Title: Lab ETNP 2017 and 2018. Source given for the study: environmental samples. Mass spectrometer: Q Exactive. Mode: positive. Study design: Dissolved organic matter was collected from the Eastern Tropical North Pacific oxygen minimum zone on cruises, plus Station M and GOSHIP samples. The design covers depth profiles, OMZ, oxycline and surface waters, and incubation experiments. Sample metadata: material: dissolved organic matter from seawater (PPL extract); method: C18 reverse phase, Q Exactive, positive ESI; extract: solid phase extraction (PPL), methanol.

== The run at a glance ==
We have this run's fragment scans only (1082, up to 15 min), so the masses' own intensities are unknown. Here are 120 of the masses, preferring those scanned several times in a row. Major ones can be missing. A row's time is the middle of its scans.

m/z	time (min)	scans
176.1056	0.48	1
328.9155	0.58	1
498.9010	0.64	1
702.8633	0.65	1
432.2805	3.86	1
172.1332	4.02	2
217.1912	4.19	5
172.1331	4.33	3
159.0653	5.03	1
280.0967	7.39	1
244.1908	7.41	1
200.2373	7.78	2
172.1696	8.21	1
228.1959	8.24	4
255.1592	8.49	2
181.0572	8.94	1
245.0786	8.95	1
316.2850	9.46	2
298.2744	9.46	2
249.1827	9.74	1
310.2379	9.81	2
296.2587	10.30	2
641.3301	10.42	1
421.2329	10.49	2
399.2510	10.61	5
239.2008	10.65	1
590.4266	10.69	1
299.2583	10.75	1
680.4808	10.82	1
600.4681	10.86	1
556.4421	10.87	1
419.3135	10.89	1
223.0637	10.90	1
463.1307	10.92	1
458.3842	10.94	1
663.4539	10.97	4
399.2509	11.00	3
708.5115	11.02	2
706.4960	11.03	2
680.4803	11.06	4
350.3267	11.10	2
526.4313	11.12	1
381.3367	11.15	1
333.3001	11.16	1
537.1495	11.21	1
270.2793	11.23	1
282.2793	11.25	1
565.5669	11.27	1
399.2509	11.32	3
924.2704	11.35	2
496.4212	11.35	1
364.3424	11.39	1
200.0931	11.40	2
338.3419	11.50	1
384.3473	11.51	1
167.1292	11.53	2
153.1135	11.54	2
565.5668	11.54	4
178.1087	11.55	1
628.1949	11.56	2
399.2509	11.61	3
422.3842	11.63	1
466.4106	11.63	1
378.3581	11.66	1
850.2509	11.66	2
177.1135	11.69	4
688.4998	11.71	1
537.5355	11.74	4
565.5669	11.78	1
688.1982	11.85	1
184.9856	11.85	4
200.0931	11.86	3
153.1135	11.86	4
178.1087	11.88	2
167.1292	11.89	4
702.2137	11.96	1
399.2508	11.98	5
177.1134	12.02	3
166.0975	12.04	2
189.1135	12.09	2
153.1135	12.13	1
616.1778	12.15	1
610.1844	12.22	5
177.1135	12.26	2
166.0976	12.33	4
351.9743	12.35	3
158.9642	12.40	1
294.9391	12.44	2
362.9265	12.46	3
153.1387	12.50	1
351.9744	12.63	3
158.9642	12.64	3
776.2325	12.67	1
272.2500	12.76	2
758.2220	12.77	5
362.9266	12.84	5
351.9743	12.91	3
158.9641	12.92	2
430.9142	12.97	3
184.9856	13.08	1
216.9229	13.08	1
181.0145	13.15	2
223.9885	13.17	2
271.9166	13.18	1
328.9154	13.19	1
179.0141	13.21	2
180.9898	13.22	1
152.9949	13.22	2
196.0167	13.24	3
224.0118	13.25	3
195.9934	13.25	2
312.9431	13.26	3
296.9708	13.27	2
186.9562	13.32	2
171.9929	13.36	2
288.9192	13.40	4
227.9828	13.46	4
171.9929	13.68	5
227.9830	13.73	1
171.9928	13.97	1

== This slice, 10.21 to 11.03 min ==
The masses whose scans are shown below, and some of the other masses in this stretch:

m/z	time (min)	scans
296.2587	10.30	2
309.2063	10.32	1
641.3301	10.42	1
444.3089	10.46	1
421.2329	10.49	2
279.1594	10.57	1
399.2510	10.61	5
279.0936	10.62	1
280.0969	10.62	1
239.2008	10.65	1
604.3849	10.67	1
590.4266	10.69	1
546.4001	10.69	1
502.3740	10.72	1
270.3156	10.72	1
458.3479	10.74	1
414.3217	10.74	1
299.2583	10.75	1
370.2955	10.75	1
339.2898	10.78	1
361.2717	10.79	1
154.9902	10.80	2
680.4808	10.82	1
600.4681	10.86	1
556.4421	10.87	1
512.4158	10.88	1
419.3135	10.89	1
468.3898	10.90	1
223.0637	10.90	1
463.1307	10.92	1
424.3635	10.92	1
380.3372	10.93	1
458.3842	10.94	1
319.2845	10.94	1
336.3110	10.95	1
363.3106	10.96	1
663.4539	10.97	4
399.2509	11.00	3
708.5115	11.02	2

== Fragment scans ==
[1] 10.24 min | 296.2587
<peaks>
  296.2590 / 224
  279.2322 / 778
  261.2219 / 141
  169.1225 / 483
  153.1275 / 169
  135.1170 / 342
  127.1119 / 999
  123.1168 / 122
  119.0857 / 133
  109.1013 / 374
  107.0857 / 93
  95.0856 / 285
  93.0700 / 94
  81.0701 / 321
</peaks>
The ion is C18H34NO2+.
Annotated peaks: 81.0701: C6H9+; 93.0700: C7H9+; 95.0856: C7H11+; 107.0857: C8H11+; 109.1013: C8H13+; 119.0857: C9H11+; 123.1168: C9H15+; 127.1119: C8H15O+; 135.1170: C10H15+; 153.1275: C10H17O+; 169.1225: C10H17O2+; 261.2219: C18H29O+ loss of H2O + NH3; 279.2322: C18H31O2+ loss of NH3; 296.2590: C18H34NO2+ precursor

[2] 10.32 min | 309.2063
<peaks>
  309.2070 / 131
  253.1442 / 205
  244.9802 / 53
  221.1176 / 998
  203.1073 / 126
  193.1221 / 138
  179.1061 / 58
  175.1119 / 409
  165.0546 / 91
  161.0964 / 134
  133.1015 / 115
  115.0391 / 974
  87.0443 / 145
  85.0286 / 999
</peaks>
Likely formula C18H28O4 ([M+H]+, ion C18H29O4+).
Annotated peaks: 85.0286: C4H5O2+; 87.0443: C4H7O2+; 115.0391: C5H7O3+; 133.1015: C10H13+; 161.0964: C11H13O+; 165.0546: C9H9O3+; 175.1119: C12H15O+; 179.1061: C11H15O2+; 193.1221: C12H17O2+; 221.1176: C13H17O3+ loss of C5H12O; 253.1442: C14H21O4+ loss of C4H8; 309.2070: C18H29O4+ precursor

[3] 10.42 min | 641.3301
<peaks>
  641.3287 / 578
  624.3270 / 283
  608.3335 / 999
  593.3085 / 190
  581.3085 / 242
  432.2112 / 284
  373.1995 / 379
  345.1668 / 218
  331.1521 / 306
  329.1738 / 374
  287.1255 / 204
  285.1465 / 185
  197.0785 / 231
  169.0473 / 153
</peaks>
Best ion formula, uncertain: C34H50NaO10+.
Annotated peaks: 169.0473: C6H10NaO4+; 197.0785: C8H14NaO4+; 285.1465: C16H22NaO3+; 287.1255: C15H20NaO4+; 329.1738: C18H26NaO4+; 331.1521: C17H24NaO5+; 345.1668: C18H26NaO5+; 373.1995: C20H30NaO5+; 432.2112: C22H33NaO7+•; 581.3085: C32H46NaO8+ loss of C2H4O2; 593.3085: C33H46NaO8+ loss of CH4O2; 624.3270: C34H49NaO9+•; 641.3287: C34H50NaO10+ precursor

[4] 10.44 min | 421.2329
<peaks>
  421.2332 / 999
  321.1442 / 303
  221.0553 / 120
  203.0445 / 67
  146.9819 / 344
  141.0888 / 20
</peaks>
Likely formula C18H39O7P ([M+Na]+, ion C18H39NaO7P+). Likely class: Organic phosphoric acids and derivatives.
Annotated peaks: 141.0888: C6H14NaO2+; 146.9819: C2H5NaO4P+; 203.0445: C6H13NaO4P+; 221.0553: C6H15NaO5P+; 321.1442: C12H27NaO6P+; 421.2332: C18H39NaO7P+ precursor
Ranked candidates for C18H39O7P [M+Na]+: Tri(butoxyethyl)phosphate, CCCCOCCOP(=O)(OCCOCCCC)OCCOCCCC, p=17%; other, p=83%

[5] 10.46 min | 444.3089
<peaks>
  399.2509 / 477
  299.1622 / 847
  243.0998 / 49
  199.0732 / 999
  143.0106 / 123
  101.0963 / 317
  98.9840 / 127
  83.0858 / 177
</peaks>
Likely formula C20H43O7P ([M+NH4]+, ion C20H47NO7P+).
Annotated peaks: 83.0858: C6H11+; 98.9840: H4O4P+; 101.0963: C6H13O+; 143.0106: C2H8O5P+; 199.0732: C6H16O5P+; 243.0998: C8H20O6P+; 299.1622: C12H28O6P+; 399.2509: C18H40O7P+ loss of C2H7N
Ranked candidates for C20H43O7P [M+NH4]+: CCCCCCOCCOP(=O)(OCCOCCCC)OCCOCCCC (in silico), p=10%; other, p=90%

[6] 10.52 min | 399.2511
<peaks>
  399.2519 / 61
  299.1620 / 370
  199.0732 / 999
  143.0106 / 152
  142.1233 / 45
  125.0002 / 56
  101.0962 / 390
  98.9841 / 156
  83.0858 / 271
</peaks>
C18H39O7P, seen as [M+H]+. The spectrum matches Tri(butoxyethyl)phosphate, CCCCOCCOP(=O)(OCCOCCCC)OCCOCCCC (MSI level 2). Stereochemistry is not determined. Belongs to Organic acids and derivatives > Organic phosphoric acids and derivatives.
Annotated peaks: 83.0858: C6H11+; 98.9841: H4O4P+; 101.0962: C6H13O+ (*CCOCCCC); 125.0002: C2H6O4P+; 143.0106: C2H8O5P+; 199.0732: C6H16O5P+; 299.1620: C12H28O6P+ (*OP(=O)(OCCOCCCC)OCCOCCCC); 399.2519: C18H40O7P+ precursor

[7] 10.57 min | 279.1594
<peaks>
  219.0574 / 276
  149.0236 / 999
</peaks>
Likely formula C16H22O4 ([M+H]+, ion C16H23O4+). Likely class: Benzene and substituted derivatives.
Annotated peaks: 149.0236: C8H5O3+

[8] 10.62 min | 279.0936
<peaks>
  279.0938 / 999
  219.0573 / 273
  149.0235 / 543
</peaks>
Best ion formula, uncertain: C8H15N4O7+.

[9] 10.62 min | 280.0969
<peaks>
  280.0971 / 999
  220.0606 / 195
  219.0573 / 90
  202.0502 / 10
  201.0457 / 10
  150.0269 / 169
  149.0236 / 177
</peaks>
The ion is C18H16OP+. The selected precursor is its M+1 isotope peak.

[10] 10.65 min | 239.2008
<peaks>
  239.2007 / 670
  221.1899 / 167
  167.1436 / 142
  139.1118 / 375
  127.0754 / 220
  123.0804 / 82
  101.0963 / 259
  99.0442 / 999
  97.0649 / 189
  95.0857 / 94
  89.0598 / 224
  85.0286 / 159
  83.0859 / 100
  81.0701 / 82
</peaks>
The ion is C15H27O2+.
Annotated peaks: 81.0701: C6H9+; 83.0859: C6H11+; 85.0286: C4H5O2+; 95.0857: C7H11+; 97.0649: C6H9O+; 99.0442: C5H7O2+; 101.0963: C6H13O+; 123.0804: C8H11O+; 127.0754: C7H11O2+; 139.1118: C9H15O+; 167.1436: C11H19O+ loss of C4H8O; 221.1899: C15H25O+ loss of H2O; 239.2007: C15H27O2+ precursor

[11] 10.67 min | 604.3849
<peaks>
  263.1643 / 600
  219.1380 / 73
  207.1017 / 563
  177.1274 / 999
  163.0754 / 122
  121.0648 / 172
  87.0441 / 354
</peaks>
[M+NH4]+ of C34H50O8, probably Cc1cc(CCC(=O)OCCOCCOCCOC(=O)CCc2cc(C)c(O)c(C(C)(C)C)c2)cc(C(C)(C)C)c1O. Likely class: Benzene and substituted derivatives.
Annotated peaks: 87.0441: C4H7O2+; 121.0648: C8H9O+; 163.0754: C10H11O2+; 177.1274: C12H17O+ (*Cc1cc(C)c(O)c(C(C)(C)C)c1); 207.1017: C12H15O3+; 219.1380: C14H19O2+ (*C(=O)CCc1cc(C)c(O)c(C(C)(C)C)c1); 263.1643: C16H23O3+ (*CCOC(=O)CCc1cc(C)c(O)c(C(C)(C)C)c1)
Ranked candidates for C34H50O8 [M+NH4]+: Cc1cc(CCC(=O)OCCOCCOCCOC(=O)CCc2cc(C)c(O)c(C(C)(C)C)c2)cc(C(C)(C)C)c1O, p=85%; other, p=15%

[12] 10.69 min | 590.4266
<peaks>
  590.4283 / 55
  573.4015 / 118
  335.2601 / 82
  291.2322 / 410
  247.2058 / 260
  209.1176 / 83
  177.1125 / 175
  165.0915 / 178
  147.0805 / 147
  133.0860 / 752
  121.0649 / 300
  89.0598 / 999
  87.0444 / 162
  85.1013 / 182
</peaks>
[M+NH4]+ of C31H56O9; a weak lead is CCCCCCCCCc1ccc(OCCOCCOCCOCCOCCOCCOCCOCCO)cc1 or something close to it. Likely class: Phenol ethers.
Annotated peaks: 85.1013: C6H13+; 87.0444: C4H7O2+; 121.0649: C8H9O+; 147.0805: C10H11O+; 165.0915: C10H13O2+; 209.1176: C12H17O3+; 247.2058: C17H27O+; 291.2322: C19H31O2+; 573.4015: C31H57O9+ loss of NH3; 590.4283: C31H60NO9+ precursor
Ranked candidates for C31H56O9 [M+NH4]+: CCCCCCCCCc1ccc(OCCOCCOCCOCCOCCOCCOCCOCCO)cc1, p=30%; CCCCCCC(C)(C)c1ccc(OCCOCCOCCOCCOCCOCCOCCOCCO)cc1, p=20%; other, p=50%

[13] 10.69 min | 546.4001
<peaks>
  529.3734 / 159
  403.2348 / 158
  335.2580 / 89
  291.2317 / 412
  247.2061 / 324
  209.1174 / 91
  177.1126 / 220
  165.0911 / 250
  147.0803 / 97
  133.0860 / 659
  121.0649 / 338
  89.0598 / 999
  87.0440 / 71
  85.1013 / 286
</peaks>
[M+NH4]+ of C29H52O8; a weak lead is CCCCCCCCCc1ccc(OCCOCCOCCOCCOCCOCCOCCO)cc1 or something close to it. Likely class: Benzene and substituted derivatives.
Annotated peaks: 85.1013: C6H13+; 87.0440: C4H7O2+; 121.0649: C8H9O+; 147.0803: C10H11O+; 165.0911: C10H13O2+; 209.1174: C12H17O3+; 247.2061: C17H27O+; 291.2317: C19H31O2+; 529.3734: C29H53O8+ loss of NH3
Ranked candidates for C29H52O8 [M+NH4]+: CCCCCCCCCc1ccc(OCCOCCOCCOCCOCCOCCOCCO)cc1, p=22%; CCCCCCC(C)(C)c1ccc(OCCOCCOCCOCCOCCOCCOCCO)cc1, p=18%; other, p=60%

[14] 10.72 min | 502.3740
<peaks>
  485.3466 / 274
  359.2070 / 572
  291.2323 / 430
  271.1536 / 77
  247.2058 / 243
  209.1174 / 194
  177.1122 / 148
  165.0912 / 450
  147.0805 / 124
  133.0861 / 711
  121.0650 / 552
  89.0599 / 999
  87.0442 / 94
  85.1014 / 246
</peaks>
Likely formula C27H48O7 ([M+NH4]+, ion C27H52NO7+). Likely class: Benzene and substituted derivatives.
Annotated peaks: 85.1014: C6H13+; 87.0442: C4H7O2+; 121.0650: C8H9O+; 147.0805: C10H11O+; 165.0912: C10H13O2+; 209.1174: C12H17O3+; 247.2058: C17H27O+; 271.1536: C14H23O5+; 359.2070: C18H31O7+; 485.3466: C27H49O7+ loss of NH3
Ranked candidates for C27H48O7 [M+NH4]+: CCCCCCC(C)(C)c1ccc(OCCOCCOCCOCCOCCOCCO)cc1, p=21%; CCCCCCCCCc1ccc(OCCOCCOCCOCCOCCOCCO)cc1, p=14%; other, p=65%

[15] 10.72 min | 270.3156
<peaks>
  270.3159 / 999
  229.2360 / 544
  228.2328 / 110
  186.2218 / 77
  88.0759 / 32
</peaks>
The ion is C18H40N+.

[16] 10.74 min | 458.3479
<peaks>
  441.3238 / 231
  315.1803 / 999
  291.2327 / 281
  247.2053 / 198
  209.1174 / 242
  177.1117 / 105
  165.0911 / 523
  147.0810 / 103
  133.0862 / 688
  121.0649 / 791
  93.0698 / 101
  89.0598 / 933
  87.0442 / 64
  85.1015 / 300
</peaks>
Likely formula C25H44O6 ([M+NH4]+, ion C25H48NO6+). Likely class: Benzene and substituted derivatives.
Annotated peaks: 85.1015: C6H13+; 87.0442: C4H7O2+; 93.0698: C7H9+; 121.0649: C8H9O+; 147.0810: C10H11O+; 165.0911: C10H13O2+; 209.1174: C12H17O3+; 247.2053: C17H27O+; 315.1803: C16H27O6+
Ranked candidates for C25H44O6 [M+NH4]+: CCCCCCC(C)(C)c1ccc(OCCOCCOCCOCCOCCO)cc1, p=28%; CCCCCCCCCc1ccc(OCCOCCOCCOCCOCCO)cc1, p=14%; other, p=58%

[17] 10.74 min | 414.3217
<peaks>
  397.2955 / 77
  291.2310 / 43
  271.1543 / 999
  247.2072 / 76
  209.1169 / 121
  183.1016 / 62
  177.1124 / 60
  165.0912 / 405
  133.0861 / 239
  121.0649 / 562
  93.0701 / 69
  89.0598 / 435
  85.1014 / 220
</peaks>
Likely formula C23H40O5 ([M+NH4]+, ion C23H44NO5+).
Annotated peaks: 85.1014: C6H13+; 93.0701: C7H9+; 121.0649: C8H9O+; 165.0912: C10H13O2+; 183.1016: C10H15O3+; 209.1169: C12H17O3+; 271.1543: C14H23O5+; 397.2955: C23H41O5+ loss of NH3

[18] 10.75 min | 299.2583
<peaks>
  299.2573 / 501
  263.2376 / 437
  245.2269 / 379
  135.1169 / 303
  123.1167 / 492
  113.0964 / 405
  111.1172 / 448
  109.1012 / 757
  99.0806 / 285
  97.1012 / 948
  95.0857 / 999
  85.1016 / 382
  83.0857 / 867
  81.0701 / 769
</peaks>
The ion is C18H35O3+.
Annotated peaks: 81.0701: C6H9+; 83.0857: C6H11+; 85.1016: C6H13+; 95.0857: C7H11+; 97.1012: C7H13+; 99.0806: C6H11O+; 109.1012: C8H13+; 111.1172: C8H15+; 113.0964: C7H13O+; 123.1167: C9H15+; 135.1169: C10H15+; 245.2269: C18H29+ loss of 3 H2O; 263.2376: C18H31O+ loss of 2 H2O; 299.2573: C18H35O3+ precursor

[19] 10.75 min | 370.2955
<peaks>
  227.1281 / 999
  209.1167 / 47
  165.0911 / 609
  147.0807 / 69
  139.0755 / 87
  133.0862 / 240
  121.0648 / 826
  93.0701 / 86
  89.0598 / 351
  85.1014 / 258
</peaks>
Likely formula C21H36O4 ([M+NH4]+, ion C21H40NO4+). Likely class: Phenol ethers.
Annotated peaks: 85.1014: C6H13+; 93.0701: C7H9+; 121.0648: C8H9O+; 139.0755: C8H11O2+; 147.0807: C10H11O+; 165.0911: C10H13O2+; 227.1281: C12H19O4+
Ranked candidates for C21H36O4 [M+NH4]+: CCCCCCC(C)(C)c1ccc(OCCOCCOCCO)cc1, p=29%; other, p=71%

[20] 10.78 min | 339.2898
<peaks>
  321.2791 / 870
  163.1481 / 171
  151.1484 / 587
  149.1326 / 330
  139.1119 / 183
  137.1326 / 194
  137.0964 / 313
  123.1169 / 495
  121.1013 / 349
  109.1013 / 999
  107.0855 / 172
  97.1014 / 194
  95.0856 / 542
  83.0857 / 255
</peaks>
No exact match. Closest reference: FA 18:2 ([M+H]+ 281.2475), shifted by +58.0419 (+C3H6O). Formula C21H38O3, [M+H]+. The scaffold is a hypothesis.
Annotated peaks: 83.0857: C6H11+; 95.0856: C7H11+; 97.1014: C7H13+; 107.0855: C8H11+; 109.1013: C8H13+; 121.1013: C9H13+; 123.1169: C9H15+; 137.0964: C9H13O+; 137.1326: C10H17+; 139.1119: C9H15O+; 149.1326: C11H17+; 151.1484: C11H19+; 163.1481: C12H19+; 321.2791: C21H37O2+ loss of H2O

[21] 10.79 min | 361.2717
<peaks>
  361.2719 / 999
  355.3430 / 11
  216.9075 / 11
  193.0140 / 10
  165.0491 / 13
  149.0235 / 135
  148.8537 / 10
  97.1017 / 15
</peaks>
Elutes with scan 20, and together they fit one molecule, C21H38O3, as [M+H]+ there and [M+Na]+ here. So this ion is probably C21H38NaO3+.

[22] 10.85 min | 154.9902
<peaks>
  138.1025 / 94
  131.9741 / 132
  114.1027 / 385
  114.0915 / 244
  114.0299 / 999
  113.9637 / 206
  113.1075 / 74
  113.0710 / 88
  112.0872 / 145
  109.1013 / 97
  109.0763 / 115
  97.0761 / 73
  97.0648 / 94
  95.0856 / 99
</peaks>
No annotation.

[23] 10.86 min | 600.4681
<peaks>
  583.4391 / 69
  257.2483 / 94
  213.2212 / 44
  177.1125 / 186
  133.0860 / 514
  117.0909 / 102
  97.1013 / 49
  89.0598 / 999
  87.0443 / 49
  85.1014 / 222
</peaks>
Likely formula C30H62O10 ([M+NH4]+, ion C30H66NO10+). Likely class: Organooxygen compounds.
Annotated peaks: 85.1014: C6H13+; 87.0443: C4H7O2+; 89.0598: C4H9O2+; 97.1013: C7H13+; 117.0909: C6H13O2+; 133.0860: C6H13O3+; 177.1125: C8H17O4+; 213.2212: C14H29O+; 257.2483: C16H33O2+
Ranked candidates for C30H62O10 [M+NH4]+: CCCCCCCCCCOCC(C)OCC(C)OCCOCCOCCOCCOCCOCCOCCO, p=51%; Polidocanol, CCCCCCCCCCCCOCCOCCOCCOCCOCCOCCOCCOCCOCCO, p=3%; other, p=46%

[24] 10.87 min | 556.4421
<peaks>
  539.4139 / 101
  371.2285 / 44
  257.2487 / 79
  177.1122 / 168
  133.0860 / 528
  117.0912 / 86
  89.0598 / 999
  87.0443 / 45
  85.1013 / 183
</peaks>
[M+NH4]+ of C28H58O9; a weak lead is Octaethylene glycol monododecyl ether, CCCCCCCCCCCCOCCOCCOCCOCCOCCOCCOCCOCCO or something close to it. Likely class: Organooxygen compounds.
Annotated peaks: 85.1013: C6H13+; 87.0443: C4H7O2+; 89.0598: C4H9O2+; 117.0912: C6H13O2+; 133.0860: C6H13O3+; 177.1122: C8H17O4+; 257.2487: C16H33O2+; 371.2285: C16H35O9+

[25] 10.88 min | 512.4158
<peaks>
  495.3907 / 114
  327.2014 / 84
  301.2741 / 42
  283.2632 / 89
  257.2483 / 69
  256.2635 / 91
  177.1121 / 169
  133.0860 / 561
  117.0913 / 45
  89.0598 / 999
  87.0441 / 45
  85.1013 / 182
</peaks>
Likely Dodecylheptaglycol, CCCCCCCCCCCCOCCOCCOCCOCCOCCOCCOCCO or a close isomer (C26H54O8, [M+NH4]+). Likely class: Organooxygen compounds.
Annotated peaks: 85.1013: C6H13+; 87.0441: C4H7O2+; 89.0598: C4H9O2+; 117.0913: C6H13O2+; 133.0860: C6H13O3+; 177.1121: C8H17O4+; 256.2635: C16H34NO+; 257.2483: C16H33O2+; 327.2014: C14H31O8+; 495.3907: C26H55O8+ loss of NH3

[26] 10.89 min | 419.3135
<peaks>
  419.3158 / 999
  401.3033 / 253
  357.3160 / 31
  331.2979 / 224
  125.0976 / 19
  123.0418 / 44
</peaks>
The ion is C24H44NaO4+.
Annotated peaks: 123.0418: C5H8NaO2+; 331.2979: C21H40NaO+ loss of C3H4O3; 401.3033: C24H42NaO3+ loss of H2O; 419.3158: C24H44NaO4+ precursor
Ranked candidates for C24H44O4 [M+Na]+: Rickiol E2, CC(O)CC1CC(O)CCCCCCCCCCCCCCCC=CC(=O)O1, p=7%; Rickiol E, CC(O)CC(O)CC1CCCCCCCCCCCCCCCC=CC(=O)O1, p=4%; other, p=89%

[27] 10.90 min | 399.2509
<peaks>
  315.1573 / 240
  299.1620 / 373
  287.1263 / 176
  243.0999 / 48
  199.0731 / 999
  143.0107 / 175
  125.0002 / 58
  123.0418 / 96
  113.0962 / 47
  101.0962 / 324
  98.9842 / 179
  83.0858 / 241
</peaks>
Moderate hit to Tri(butoxyethyl)phosphate, CCCCOCCOP(=O)(OCCOCCCC)OCCOCCCC; C18H39O7P as [M+H]+. The formula is firmer than the structure. Belongs to Organic acids and derivatives > Organic phosphoric acids and derivatives.
Annotated peaks: 83.0858: C6H11+; 98.9842: H4O4P+; 101.0962: C6H13O+; 125.0002: C2H6O4P+; 143.0107: C2H8O5P+; 199.0731: C6H16O5P+; 243.0999: C8H20O6P+; 299.1620: C12H28O6P+

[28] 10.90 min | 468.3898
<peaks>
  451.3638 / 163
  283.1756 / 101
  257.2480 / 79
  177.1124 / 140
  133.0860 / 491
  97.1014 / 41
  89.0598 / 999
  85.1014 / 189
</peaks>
Likely formula C24H50O7 ([M+NH4]+, ion C24H54NO7+). Likely class: Organooxygen compounds.
Annotated peaks: 85.1014: C6H13+; 97.1014: C7H13+; 257.2480: C16H33O2+; 283.1756: C12H27O7+; 451.3638: C24H51O7+ loss of NH3
Ranked candidates for C24H50O7 [M+NH4]+: Hexaethylene glycol monododecyl ether, CCCCCCCCCCCCOCCOCCOCCOCCOCCOCCO, p=38%; CCCCCCCCCCC(C)OCCOCCOCCOCCOCCOCCO (in silico), p=5%; other, p=57%

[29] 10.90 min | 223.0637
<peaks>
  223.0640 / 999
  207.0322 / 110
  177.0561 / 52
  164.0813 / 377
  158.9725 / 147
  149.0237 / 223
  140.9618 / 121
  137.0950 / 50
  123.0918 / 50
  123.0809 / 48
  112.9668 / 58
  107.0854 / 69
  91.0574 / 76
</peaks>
Unassigned.

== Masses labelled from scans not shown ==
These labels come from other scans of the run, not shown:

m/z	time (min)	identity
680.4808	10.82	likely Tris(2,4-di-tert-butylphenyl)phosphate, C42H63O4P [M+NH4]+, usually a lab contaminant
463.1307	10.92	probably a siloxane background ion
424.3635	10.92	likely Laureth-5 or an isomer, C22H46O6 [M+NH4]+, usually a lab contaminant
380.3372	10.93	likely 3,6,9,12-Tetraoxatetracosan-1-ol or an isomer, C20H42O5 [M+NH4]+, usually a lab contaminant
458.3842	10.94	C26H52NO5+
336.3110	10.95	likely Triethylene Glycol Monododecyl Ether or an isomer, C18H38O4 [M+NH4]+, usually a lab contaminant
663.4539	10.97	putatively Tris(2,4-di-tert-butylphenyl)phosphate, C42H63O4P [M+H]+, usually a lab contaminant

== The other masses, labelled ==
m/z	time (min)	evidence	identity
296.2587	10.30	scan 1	C18H34NO2+
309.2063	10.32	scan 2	probably C18H28O4 [M+H]+
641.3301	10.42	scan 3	tentatively C34H50NaO10+
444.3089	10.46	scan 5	probably C20H43O7P [M+NH4]+
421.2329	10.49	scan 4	probably C18H39O7P [M+Na]+
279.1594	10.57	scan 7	probably C16H22O4 [M+H]+
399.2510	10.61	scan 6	putatively Tri(butoxyethyl)phosphate, C18H39O7P [M+H]+, usually a lab contaminant
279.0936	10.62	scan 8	tentatively C8H15N4O7+
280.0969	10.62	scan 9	perhaps an isotope peak of C18H16OP+
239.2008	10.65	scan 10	C15H27O2+
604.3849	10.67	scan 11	likely Cc1cc(CCC(=O)OCCOCCOCCOC(=O)CCc2cc(C)c(O)c(C(C)(C)C)c2)cc(C(C)(C)C)c1O, C34H50O8 [M+NH4]+, usually a lab contaminant
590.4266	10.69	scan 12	tentatively CCCCCCCCCc1ccc(OCCOCCOCCOCCOCCOCCOCCOCCO)cc1 or an isomer, C31H56O9 [M+NH4]+, usually a lab contaminant
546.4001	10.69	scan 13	tentatively CCCCCCCCCc1ccc(OCCOCCOCCOCCOCCOCCOCCO)cc1 or an isomer, C29H52O8 [M+NH4]+, usually a lab contaminant
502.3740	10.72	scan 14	probably C27H48O7 [M+NH4]+, in a PEG-type series, so probably a contaminant
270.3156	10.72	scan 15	probably C18H40N+
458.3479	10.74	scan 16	probably C25H44O6 [M+NH4]+, in a PEG-type series, so probably a contaminant
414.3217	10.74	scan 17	probably C23H40O5 [M+NH4]+, in a PEG-type series, so probably a contaminant
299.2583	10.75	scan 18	C18H35O3+
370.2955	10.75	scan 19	probably C21H36O4 [M+NH4]+, in a PEG-type series, so probably a contaminant
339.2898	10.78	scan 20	probably C21H38O3 [M+H]+
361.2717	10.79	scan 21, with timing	probably [M+Na]+ of the molecule that gives 339.2898 (C21H38O3)
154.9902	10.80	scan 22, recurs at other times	unlabelled (perhaps background, or a peak's tail)
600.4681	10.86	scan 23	probably C30H62O10 [M+NH4]+, in a PEG-type series, so probably a contaminant
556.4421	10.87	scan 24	tentatively Octaethylene glycol monododecyl ether or an isomer, C28H58O9 [M+NH4]+, usually a lab contaminant
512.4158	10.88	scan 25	likely Dodecylheptaglycol or an isomer, C26H54O8 [M+NH4]+, usually a lab contaminant
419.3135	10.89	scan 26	C24H44NaO4+
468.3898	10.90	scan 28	probably C24H50O7 [M+NH4]+, in a PEG-type series, so probably a contaminant
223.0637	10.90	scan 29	unlabelled
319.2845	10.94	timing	probably [M+H]+ of the molecule that gives 336.3110 (likely Triethylene Glycol Monododecyl Ether or an isomer), usually a lab contaminant
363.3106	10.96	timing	probably [M+H]+ of the molecule that gives 380.3372 (likely 3,6,9,12-Tetraoxatetracosan-1-ol or an isomer), usually a lab contaminant
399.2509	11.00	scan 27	tentatively Tri(butoxyethyl)phosphate or an isomer, C18H39O7P [M+H]+, usually a lab contaminant
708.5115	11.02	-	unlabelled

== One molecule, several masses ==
- At 10.78 min, 2 masses probably come from one molecule, C21H38O3: 339.2898 [M+H]+ and 361.2717 [M+Na]+.
- At 10.93 min, 2 masses probably come from one molecule, likely 3,6,9,12-Tetraoxatetracosan-1-ol or an isomer (C20H42O5), usually a lab contaminant: 380.3372 [M+NH4]+ and 363.3106 [M+H]+.
- At 10.95 min, 2 masses probably come from one molecule, likely Triethylene Glycol Monododecyl Ether or an isomer (C18H38O4), usually a lab contaminant: 336.3110 [M+NH4]+ and 319.2845 [M+H]+.